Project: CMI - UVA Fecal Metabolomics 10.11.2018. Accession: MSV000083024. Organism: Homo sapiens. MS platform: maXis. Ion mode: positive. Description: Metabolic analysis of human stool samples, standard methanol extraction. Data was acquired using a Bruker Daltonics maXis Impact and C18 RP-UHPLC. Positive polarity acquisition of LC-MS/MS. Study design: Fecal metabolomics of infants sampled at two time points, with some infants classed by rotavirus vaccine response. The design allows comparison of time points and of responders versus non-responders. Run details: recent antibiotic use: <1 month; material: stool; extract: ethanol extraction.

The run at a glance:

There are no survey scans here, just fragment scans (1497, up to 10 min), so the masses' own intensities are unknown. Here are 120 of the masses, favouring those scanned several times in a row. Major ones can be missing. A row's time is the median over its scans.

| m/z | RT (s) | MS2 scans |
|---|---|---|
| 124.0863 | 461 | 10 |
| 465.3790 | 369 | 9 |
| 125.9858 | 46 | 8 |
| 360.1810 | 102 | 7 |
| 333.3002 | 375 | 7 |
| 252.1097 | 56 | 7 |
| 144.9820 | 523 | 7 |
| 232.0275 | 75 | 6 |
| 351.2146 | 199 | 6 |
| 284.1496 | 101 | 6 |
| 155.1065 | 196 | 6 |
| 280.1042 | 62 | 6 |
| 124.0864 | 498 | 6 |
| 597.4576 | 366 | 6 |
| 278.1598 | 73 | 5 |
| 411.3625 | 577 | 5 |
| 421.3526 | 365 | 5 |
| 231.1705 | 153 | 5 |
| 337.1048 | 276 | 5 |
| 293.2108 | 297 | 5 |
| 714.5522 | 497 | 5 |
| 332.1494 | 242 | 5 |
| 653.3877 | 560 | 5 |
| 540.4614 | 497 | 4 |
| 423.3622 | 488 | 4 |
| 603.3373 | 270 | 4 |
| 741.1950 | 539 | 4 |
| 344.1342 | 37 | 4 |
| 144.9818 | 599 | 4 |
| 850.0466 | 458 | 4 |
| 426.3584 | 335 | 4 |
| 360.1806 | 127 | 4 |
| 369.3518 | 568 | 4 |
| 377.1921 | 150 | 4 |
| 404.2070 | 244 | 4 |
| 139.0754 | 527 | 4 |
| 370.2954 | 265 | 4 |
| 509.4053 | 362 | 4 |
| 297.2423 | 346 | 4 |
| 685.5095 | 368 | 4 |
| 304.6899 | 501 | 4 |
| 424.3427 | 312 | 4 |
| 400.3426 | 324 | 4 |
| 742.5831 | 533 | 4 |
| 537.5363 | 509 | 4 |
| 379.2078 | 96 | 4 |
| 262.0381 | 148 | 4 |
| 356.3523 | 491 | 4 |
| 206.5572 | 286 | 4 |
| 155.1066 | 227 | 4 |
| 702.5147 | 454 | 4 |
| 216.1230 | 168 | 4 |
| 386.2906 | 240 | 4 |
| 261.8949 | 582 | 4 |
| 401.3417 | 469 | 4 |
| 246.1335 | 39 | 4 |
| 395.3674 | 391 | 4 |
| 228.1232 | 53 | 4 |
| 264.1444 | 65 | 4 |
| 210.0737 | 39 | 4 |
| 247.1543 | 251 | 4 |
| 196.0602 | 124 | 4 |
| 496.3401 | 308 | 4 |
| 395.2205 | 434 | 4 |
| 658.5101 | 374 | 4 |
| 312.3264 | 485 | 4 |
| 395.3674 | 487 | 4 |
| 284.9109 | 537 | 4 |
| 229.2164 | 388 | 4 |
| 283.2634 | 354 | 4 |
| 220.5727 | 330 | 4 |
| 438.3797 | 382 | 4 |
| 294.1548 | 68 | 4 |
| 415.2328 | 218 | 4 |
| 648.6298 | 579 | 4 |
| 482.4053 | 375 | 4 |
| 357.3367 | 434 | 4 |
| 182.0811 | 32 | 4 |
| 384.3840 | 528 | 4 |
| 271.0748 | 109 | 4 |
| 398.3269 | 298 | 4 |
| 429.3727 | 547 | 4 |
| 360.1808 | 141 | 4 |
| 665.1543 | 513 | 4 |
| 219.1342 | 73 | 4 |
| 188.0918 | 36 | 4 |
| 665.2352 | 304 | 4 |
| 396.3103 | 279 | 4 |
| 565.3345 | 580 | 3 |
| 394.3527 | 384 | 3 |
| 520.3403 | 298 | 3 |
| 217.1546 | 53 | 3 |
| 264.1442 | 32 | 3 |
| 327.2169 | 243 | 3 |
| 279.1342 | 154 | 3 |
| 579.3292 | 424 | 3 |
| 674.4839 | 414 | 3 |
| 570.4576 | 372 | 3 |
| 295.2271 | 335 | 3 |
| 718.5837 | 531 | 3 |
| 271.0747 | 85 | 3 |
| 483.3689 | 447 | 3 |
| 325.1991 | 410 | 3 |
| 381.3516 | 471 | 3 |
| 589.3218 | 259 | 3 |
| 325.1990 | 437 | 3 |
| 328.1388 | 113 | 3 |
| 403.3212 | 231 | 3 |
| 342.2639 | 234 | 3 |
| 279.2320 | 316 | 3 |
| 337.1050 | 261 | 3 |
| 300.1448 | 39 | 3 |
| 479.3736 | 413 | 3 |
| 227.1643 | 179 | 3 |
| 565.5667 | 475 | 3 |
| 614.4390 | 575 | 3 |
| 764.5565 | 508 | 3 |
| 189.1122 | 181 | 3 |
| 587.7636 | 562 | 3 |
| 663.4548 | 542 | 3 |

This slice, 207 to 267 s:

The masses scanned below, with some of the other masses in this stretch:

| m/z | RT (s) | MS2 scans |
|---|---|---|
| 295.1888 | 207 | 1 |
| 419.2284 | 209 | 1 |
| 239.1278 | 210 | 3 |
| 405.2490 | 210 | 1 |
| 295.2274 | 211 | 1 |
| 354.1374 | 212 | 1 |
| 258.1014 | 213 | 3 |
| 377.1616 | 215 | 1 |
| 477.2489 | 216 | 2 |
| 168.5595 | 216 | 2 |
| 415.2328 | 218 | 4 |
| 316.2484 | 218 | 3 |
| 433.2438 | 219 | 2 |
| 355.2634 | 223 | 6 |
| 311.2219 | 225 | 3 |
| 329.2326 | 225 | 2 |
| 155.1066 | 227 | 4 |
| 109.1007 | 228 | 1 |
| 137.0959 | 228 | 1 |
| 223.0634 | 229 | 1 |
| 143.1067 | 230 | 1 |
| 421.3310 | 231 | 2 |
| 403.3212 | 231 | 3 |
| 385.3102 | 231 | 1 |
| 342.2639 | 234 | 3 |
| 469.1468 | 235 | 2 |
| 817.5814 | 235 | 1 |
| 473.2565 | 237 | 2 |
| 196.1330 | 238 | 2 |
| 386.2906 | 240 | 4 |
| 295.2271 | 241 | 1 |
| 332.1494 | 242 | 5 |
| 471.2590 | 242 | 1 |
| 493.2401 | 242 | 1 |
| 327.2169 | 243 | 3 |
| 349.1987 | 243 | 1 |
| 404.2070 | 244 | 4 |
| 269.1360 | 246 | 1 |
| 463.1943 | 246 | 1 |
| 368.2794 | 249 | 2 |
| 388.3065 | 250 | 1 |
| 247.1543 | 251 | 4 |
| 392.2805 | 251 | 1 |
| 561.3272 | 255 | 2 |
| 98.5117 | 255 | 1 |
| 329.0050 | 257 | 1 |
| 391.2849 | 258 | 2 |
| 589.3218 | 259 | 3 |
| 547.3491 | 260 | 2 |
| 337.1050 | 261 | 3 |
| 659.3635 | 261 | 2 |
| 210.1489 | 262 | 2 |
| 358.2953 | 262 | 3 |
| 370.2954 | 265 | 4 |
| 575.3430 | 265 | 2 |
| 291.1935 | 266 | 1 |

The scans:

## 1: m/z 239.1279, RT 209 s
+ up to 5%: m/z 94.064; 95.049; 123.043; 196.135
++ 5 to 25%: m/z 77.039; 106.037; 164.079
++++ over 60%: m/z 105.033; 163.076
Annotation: C13H19O4+; most likely C13H18O4 as [M+H]+. No structure assigned. (p = 0.99).
Peak formulas, by exact mass: m/z 163.076 C10H11O2+ loss of C3H8O2 | m/z 105.033 C7H5O+ | m/z 77.039 C6H5+

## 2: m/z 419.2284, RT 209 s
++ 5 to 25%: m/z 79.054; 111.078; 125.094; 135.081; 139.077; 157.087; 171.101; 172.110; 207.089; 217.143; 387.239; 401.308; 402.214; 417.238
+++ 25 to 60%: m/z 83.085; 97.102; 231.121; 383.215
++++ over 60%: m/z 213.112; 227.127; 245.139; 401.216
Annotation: Tentative composition C20H35O9+.
Peak formulas, by exact mass: m/z 401.216 C20H33O8+ loss of H2O | m/z 245.139 C12H21O5+ | m/z 227.127 C12H19O4+ | m/z 217.143 C11H21O4+ | m/z 213.112 C11H17O4+ | m/z 171.101 C9H15O3+ | m/z 135.081 C9H11O+ | m/z 97.102 C7H13+ | m/z 83.085 C6H11+ | m/z 79.054 C6H7+

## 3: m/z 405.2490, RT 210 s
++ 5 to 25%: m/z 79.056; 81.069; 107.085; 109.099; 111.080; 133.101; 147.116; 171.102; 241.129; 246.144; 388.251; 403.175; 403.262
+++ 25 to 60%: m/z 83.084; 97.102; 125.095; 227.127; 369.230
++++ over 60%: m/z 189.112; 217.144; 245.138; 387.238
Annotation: Tentative composition C20H37O8+. Another ion of the same compound would help confirm this. (p = 0.76).
Peak formulas, by exact mass: m/z 387.238 C20H35O7+ loss of H2O | m/z 245.138 C12H21O5+ | m/z 227.127 C12H19O4+ | m/z 189.112 C9H17O4+ | m/z 171.102 C9H15O3+ | m/z 147.116 C11H15+ | m/z 133.101 C10H13+ | m/z 111.080 C7H11O+ | m/z 107.085 C8H11+ | m/z 97.102 C7H13+ | m/z 81.069 C6H9+

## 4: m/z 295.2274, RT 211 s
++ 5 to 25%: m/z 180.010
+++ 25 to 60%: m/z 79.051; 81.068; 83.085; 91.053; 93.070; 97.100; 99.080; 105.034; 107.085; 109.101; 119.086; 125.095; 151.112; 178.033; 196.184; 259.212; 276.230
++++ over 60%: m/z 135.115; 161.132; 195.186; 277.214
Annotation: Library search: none. Formula: undetermined. By mass alone: 109.101 C8H13+, 99.080 C6H11O+, 93.070 C7H9+.

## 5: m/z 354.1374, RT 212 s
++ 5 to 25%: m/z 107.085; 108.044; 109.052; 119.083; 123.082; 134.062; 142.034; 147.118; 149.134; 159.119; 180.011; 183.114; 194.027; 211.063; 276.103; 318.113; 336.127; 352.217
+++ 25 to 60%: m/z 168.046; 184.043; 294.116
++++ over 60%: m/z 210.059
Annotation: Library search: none. Formula: undetermined. Mass differences fit C2H4O2 to 294.116. By mass alone: 108.044 C6H6NO+.

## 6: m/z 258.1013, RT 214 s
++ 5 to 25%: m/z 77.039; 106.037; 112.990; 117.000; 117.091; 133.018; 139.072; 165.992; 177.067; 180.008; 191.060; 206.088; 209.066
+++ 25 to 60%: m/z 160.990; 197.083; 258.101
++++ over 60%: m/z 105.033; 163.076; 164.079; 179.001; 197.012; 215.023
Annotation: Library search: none. Formula: undetermined. By mass alone: 117.091 C6H13O2+, 77.039 C6H5+.

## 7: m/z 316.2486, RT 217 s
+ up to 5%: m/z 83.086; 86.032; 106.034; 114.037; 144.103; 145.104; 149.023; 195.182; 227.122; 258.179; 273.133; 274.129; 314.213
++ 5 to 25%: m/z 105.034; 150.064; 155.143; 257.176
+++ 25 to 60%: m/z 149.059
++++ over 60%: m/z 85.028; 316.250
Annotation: Level 3: CAR 10:0 | C17H33NO4 | [M+H]+.
Peak formulas, by exact mass: m/z 316.250 precursor | m/z 155.143 C10H19O+ | m/z 149.059 C9H9O2+ | m/z 105.034 C7H5O+ | m/z 85.028 C4H5O2+

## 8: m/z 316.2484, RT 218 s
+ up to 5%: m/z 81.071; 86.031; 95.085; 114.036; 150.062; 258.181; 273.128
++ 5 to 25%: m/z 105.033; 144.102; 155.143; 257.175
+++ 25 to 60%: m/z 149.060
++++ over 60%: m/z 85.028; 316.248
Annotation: CAR 10:0, C17H33NO4, [M+H]+; acylcarnitine by its class-specific fragments.
Peak formulas, by exact mass: m/z 316.248 precursor | m/z 257.175 C14H25O4+ loss of C3H9N | m/z 155.143 C10H19O+ | m/z 149.060 C9H9O2+ | m/z 144.102 C7H14NO2+ | m/z 105.033 C7H5O+ | m/z 85.028 C4H5O2+

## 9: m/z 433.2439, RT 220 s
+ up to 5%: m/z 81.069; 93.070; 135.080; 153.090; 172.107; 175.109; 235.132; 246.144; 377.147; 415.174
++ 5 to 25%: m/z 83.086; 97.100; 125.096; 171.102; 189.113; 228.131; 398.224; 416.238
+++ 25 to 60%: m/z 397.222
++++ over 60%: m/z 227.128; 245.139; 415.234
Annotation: Tentative composition C21H37O9+.
Peak formulas, by exact mass: m/z 397.222 C21H33O7+ loss of 2 H2O | m/z 245.139 C12H21O5+ | m/z 227.128 C12H19O4+ | m/z 189.113 C9H17O4+ | m/z 171.102 C9H15O3+ | m/z 125.096 C8H13O+ | m/z 97.100 C7H13+ | m/z 83.086 C6H11+

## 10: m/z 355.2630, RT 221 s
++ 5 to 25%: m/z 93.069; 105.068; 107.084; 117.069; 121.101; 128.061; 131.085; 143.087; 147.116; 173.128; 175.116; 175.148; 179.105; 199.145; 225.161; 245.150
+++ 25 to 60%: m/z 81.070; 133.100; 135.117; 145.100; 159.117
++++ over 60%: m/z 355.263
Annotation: Composition C24H35O2+; not identified further. (p = 0.99).
Peak formulas, by exact mass: m/z 355.263 precursor | m/z 175.148 C13H19+ | m/z 159.117 C12H15+ | m/z 147.116 C11H15+ | m/z 145.100 C11H13+ | m/z 135.117 C10H15+ | m/z 133.100 C10H13+ | m/z 131.085 C10H11+ | m/z 121.101 C9H13+ | m/z 81.070 C6H9+

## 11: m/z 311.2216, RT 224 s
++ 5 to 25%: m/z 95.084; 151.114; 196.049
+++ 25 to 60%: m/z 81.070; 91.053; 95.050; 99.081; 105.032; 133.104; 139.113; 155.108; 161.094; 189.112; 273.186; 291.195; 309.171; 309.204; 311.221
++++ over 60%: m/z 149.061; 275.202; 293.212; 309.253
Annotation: C18H31O4+; most likely C18H30O4 as [M+H]+. No structure assigned.

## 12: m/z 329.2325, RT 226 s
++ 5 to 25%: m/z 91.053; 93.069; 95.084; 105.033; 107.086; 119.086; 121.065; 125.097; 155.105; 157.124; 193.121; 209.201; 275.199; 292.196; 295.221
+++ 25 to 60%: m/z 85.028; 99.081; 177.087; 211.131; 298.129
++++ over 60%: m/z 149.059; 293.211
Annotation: Tentative composition C18H33O5+. (p = 0.89).
Ranked candidates for C18H32O5 [M+H]+: 0.10 CCCCCC1CCCCCC(O)CC(O)C(O)C=CC(=O)O1 | 0.90 something else
Peak formulas, by exact mass: m/z 293.211 C18H29O3+ loss of 2 H2O | m/z 149.059 C9H9O2+ | m/z 125.097 C8H13O+ | m/z 121.065 C8H9O+ | m/z 119.086 C9H11+ | m/z 107.086 C8H11+ | m/z 105.033 C7H5O+ | m/z 99.081 C6H11O+ | m/z 91.053 C7H7+ | m/z 85.028 C4H5O2+

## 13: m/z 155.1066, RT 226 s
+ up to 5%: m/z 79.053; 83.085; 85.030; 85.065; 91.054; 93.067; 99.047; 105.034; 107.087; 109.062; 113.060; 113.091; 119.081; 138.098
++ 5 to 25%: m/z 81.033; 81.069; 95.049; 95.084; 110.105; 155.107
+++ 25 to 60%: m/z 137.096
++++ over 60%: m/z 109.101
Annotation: Composition C9H15O2+; not identified further. (p = 1.00).
Peak formulas, by exact mass: m/z 155.107 precursor | m/z 137.096 C9H13O+ loss of H2O | m/z 109.101 C8H13+ loss of CH2O2 | m/z 95.049 C6H7O+ loss of C3H8O | m/z 81.069 C6H9+ loss of C3H6O2 | m/z 81.033 C5H5O+ loss of C4H10O

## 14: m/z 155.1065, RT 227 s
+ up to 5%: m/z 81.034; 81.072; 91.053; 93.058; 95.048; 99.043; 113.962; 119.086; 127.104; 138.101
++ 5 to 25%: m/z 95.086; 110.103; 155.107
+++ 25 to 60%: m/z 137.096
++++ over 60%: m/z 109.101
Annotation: C9H15O2+; most likely C9H14O2 as [M+H]+. No structure assigned. This scan alone may not settle the call. (p = 0.91).
Ranked candidates for C9H14O2 [M+H]+: 0.34 4-methyl-2-propan-2-yl-2,3-dihydropyran-6-one, CC1=CC(=O)OC(C(C)C)C1 | 0.14 2-nonen-4-olide, CCCCCC1C=CC(=O)O1 | 0.03 2-butan-2-yl-2,3-dihydropyran-6-one, CCC(C)C1CC=CC(=O)O1 | 0.03 2-butyl-3-methyl-2H-furan-5-one, CCCCC1OC(=O)C=C1C | 0.03 2-(3-methylcyclohexen-1-yl)acetic acid, CC1C=C(CC(=O)O)CCC1 | 0.43 something else
Peak formulas, by exact mass: m/z 155.107 precursor | m/z 137.096 C9H13O+ loss of H2O | m/z 109.101 C8H13+ loss of CH2O2 | m/z 95.086 C7H11+ loss of C2H4O2 | m/z 95.048 C6H7O+ loss of C3H8O

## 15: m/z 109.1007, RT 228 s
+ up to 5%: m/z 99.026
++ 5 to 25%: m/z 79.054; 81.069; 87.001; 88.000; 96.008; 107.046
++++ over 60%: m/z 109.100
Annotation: Composition C8H13+; not identified further. This scan alone may not settle the call.

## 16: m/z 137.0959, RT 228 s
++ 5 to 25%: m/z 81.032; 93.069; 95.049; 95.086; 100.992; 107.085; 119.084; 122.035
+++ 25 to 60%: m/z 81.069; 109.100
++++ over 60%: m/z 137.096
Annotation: Appears at about the same time as scan 14, and together they fit one molecule, C9H14O2, as [M+H]+ there and [M+H-H2O]+ here. So this ion is probably C9H13O+.
Peak formulas, by exact mass: m/z 137.096 precursor | m/z 109.100 C8H13+ loss of CO | m/z 107.085 C8H11+ loss of CH2O | m/z 95.086 C7H11+ loss of C2H2O | m/z 95.049 C6H7O+ loss of C3H6 | m/z 81.069 C6H9+ loss of C3H4O

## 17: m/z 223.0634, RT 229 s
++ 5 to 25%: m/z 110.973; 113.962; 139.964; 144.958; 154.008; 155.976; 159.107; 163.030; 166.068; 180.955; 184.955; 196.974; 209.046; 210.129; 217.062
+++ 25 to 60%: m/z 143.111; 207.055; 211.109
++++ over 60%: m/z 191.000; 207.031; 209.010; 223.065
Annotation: Tentative composition C9H19S3+. This scan alone may not settle the call. Some main peaks are unassigned, so the spectrum may be mixed.

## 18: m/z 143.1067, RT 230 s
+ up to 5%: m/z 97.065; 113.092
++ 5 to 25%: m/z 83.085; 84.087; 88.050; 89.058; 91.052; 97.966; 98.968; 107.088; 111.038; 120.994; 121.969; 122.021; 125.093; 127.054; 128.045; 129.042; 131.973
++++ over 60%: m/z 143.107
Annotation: Composition C8H15O2+; not identified further.

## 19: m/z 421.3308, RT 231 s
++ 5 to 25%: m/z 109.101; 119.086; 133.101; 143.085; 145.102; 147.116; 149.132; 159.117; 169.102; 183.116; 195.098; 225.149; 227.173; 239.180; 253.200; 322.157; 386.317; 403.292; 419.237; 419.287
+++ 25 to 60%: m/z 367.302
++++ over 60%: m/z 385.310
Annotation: [M+H]+ of C26H44O4; best candidate, uncertain: Obeticholic acid, CCC1C(O)C2C3CCC(C(C)CCC(=O)O)C3(C)CCC2C2(C)CCC(O)CC12. (p = 0.58).
Ranked candidates: 0.58 Obeticholic acid, CCC1C(O)C2C3CCC(C(C)CCC(=O)O)C3(C)CCC2C2(C)CCC(O)CC12 as [M+H]+ | 0.08 CC(CC(C)C1CCC2C3C(O)C(C)C4CC(O)CCC4(C)C3CCC12C)C(=O)O as [M+H]+ | 0.08 CC(CCCC(C)(C)O)C1CCC2C(=CC=C3CC(O)C(O)C(O)C3)CCCC21C as [M+H]+ | 0.04 CC(CCC(O)CCO)C1CCC2C3C(O)CC4CC(O)CCC4(C)C3CC(O)C12C as [M+H-H2O]+ | 0.22 something else
Peak formulas, by exact mass: m/z 385.310 C26H41O2+ loss of 2 H2O | m/z 225.149 C13H21O3+ | m/z 183.116 C14H15+ | m/z 159.117 C12H15+ | m/z 149.132 C11H17+ | m/z 147.116 C11H15+ | m/z 145.102 C11H13+ | m/z 143.085 C11H11+ | m/z 133.101 C10H13+ | m/z 119.086 C9H11+ | m/z 109.101 C8H13+

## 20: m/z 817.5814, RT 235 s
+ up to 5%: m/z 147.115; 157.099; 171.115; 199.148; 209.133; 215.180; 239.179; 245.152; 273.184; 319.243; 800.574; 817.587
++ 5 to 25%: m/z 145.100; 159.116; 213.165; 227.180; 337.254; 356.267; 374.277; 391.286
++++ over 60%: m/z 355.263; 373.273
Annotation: Composition C48H81O10+; not identified further. (p = 1.00).
Peak formulas, by exact mass: m/z 817.587 precursor | m/z 373.273 C24H37O3+ | m/z 355.263 C24H35O2+ | m/z 245.152 C16H21O2+ | m/z 199.148 C15H19+

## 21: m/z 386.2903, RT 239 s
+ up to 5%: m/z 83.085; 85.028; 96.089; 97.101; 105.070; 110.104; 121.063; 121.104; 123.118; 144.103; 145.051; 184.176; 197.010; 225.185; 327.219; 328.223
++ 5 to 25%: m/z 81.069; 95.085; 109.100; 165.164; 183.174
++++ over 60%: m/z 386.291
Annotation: Composition C21H40NO5+; not identified further. (p = 1.00).
Peak formulas, by exact mass: m/z 386.291 precursor | m/z 225.185 C14H25O2+ | m/z 183.174 C12H23O+ | m/z 165.164 C12H21+ | m/z 109.100 C8H13+ | m/z 105.070 C8H9+ | m/z 97.101 C7H13+ | m/z 95.085 C7H11+ | m/z 85.028 C4H5O2+ | m/z 83.085 C6H11+ | m/z 81.069 C6H9+

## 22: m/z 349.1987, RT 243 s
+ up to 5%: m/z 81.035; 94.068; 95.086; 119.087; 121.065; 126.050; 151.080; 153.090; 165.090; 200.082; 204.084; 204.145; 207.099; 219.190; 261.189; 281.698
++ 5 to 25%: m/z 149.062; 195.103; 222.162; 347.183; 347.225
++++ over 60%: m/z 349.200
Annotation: Composition C18H30NaO5+; not identified further. Another ion of the same compound would help confirm this.

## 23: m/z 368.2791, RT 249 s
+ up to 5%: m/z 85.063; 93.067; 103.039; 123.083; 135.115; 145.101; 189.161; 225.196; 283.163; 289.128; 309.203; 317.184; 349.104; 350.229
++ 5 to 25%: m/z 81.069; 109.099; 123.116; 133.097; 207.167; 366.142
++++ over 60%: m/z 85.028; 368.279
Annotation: Composition C21H38NO4+; not identified further. (p = 0.99). Class: Fatty Acyls.
Peak formulas, by exact mass: m/z 368.279 precursor | m/z 145.101 C11H13+ | m/z 123.116 C9H15+ | m/z 103.039 C4H7O3+ | m/z 85.028 C4H5O2+ | m/z 81.069 C6H9+

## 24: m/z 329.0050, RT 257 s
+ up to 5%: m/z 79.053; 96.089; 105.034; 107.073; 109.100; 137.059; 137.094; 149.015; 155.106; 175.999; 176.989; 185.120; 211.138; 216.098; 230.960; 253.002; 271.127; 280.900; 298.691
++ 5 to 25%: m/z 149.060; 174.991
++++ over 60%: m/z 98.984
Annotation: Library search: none. Formula candidates: C12H10O9P+, score 0.30.

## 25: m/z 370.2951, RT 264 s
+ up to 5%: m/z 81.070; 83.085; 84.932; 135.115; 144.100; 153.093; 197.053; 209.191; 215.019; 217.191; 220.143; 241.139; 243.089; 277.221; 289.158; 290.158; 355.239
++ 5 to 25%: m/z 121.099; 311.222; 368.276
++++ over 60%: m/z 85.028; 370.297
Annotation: Composition C21H40NO4+; not identified further. (p = 1.00).
Peak formulas, by exact mass: m/z 370.297 precursor | m/z 311.222 C18H31O4+ loss of C3H9N | m/z 85.028 C4H5O2+ | m/z 83.085 C6H11+

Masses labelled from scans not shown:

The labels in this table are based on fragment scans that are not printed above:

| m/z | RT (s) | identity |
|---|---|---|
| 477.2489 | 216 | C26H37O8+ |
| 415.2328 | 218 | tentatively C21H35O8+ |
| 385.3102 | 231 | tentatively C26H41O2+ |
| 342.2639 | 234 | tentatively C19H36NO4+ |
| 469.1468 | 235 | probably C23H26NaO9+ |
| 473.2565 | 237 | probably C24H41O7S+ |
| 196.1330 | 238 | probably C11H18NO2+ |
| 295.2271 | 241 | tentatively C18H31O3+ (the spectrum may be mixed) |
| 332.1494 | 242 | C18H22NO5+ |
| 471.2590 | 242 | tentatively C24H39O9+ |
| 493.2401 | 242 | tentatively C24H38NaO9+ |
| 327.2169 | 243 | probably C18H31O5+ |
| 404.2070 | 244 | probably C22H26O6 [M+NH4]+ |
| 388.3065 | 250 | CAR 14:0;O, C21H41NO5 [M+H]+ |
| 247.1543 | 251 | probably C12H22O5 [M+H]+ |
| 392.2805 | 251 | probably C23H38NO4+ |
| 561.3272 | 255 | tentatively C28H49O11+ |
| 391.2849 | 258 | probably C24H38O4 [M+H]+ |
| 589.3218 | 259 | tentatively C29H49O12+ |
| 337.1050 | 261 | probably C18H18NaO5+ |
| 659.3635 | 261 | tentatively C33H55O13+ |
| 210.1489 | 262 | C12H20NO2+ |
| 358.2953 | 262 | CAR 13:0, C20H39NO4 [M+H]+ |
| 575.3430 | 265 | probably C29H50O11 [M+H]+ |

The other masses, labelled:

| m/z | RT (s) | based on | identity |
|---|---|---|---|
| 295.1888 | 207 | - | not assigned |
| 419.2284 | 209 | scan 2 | tentatively C20H35O9+ |
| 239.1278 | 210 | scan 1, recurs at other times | probably C13H18O4 [M+H]+ (perhaps background, or a peak's tail) |
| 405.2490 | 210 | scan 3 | tentatively C20H37O8+ |
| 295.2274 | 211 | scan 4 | not assigned |
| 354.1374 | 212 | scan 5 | not assigned |
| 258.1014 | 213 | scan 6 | not assigned |
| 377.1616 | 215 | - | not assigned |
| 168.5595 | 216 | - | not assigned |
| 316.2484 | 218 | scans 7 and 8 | CAR 10:0, C17H33NO4 [M+H]+ |
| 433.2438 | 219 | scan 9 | tentatively C21H37O9+ |
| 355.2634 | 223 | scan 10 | C24H35O2+ |
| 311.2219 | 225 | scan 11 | probably C18H30O4 [M+H]+ |
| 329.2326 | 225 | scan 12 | tentatively C18H33O5+ |
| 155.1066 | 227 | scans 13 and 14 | probably C9H14O2 [M+H]+ |
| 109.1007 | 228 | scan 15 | probably C8H13+ |
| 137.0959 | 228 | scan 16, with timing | probably [M+H-H2O]+ of the molecule that gives 155.1066 (C9H14O2) |
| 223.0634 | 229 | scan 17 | tentatively C9H19S3+ (the spectrum may be mixed) |
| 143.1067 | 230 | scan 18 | probably C8H15O2+ |
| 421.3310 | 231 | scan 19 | tentatively Obeticholic acid, C26H44O4 [M+H]+ |
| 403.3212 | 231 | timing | probably [M+H-H2O]+ of the molecule that gives 421.3310 (tentatively Obeticholic acid) |
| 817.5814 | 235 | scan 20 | C48H81O10+ |
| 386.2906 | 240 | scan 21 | C21H40NO5+ |
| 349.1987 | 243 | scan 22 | probably C18H30NaO5+ |
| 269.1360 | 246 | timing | probably [M+Na]+ of the molecule that gives 247.1543 (C12H22O5) |
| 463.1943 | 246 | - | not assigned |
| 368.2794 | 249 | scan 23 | C21H38NO4+ |
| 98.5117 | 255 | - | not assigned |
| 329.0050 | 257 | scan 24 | not assigned |
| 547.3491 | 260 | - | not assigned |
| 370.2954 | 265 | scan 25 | C21H40NO4+ |
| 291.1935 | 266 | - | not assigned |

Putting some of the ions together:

- At 227 s, 2 masses probably come from one molecule, C9H14O2: 155.1066 [M+H]+ and 137.0959 [M+H-H2O]+.
- At 231 s, 2 masses probably come from one molecule, tentatively Obeticholic acid (C26H44O4): 421.3310 [M+H]+ and 403.3212 [M+H-H2O]+.
- At 251 s, 2 masses probably come from one molecule, C12H22O5: 247.1543 [M+H]+ and 269.1360 [M+Na]+.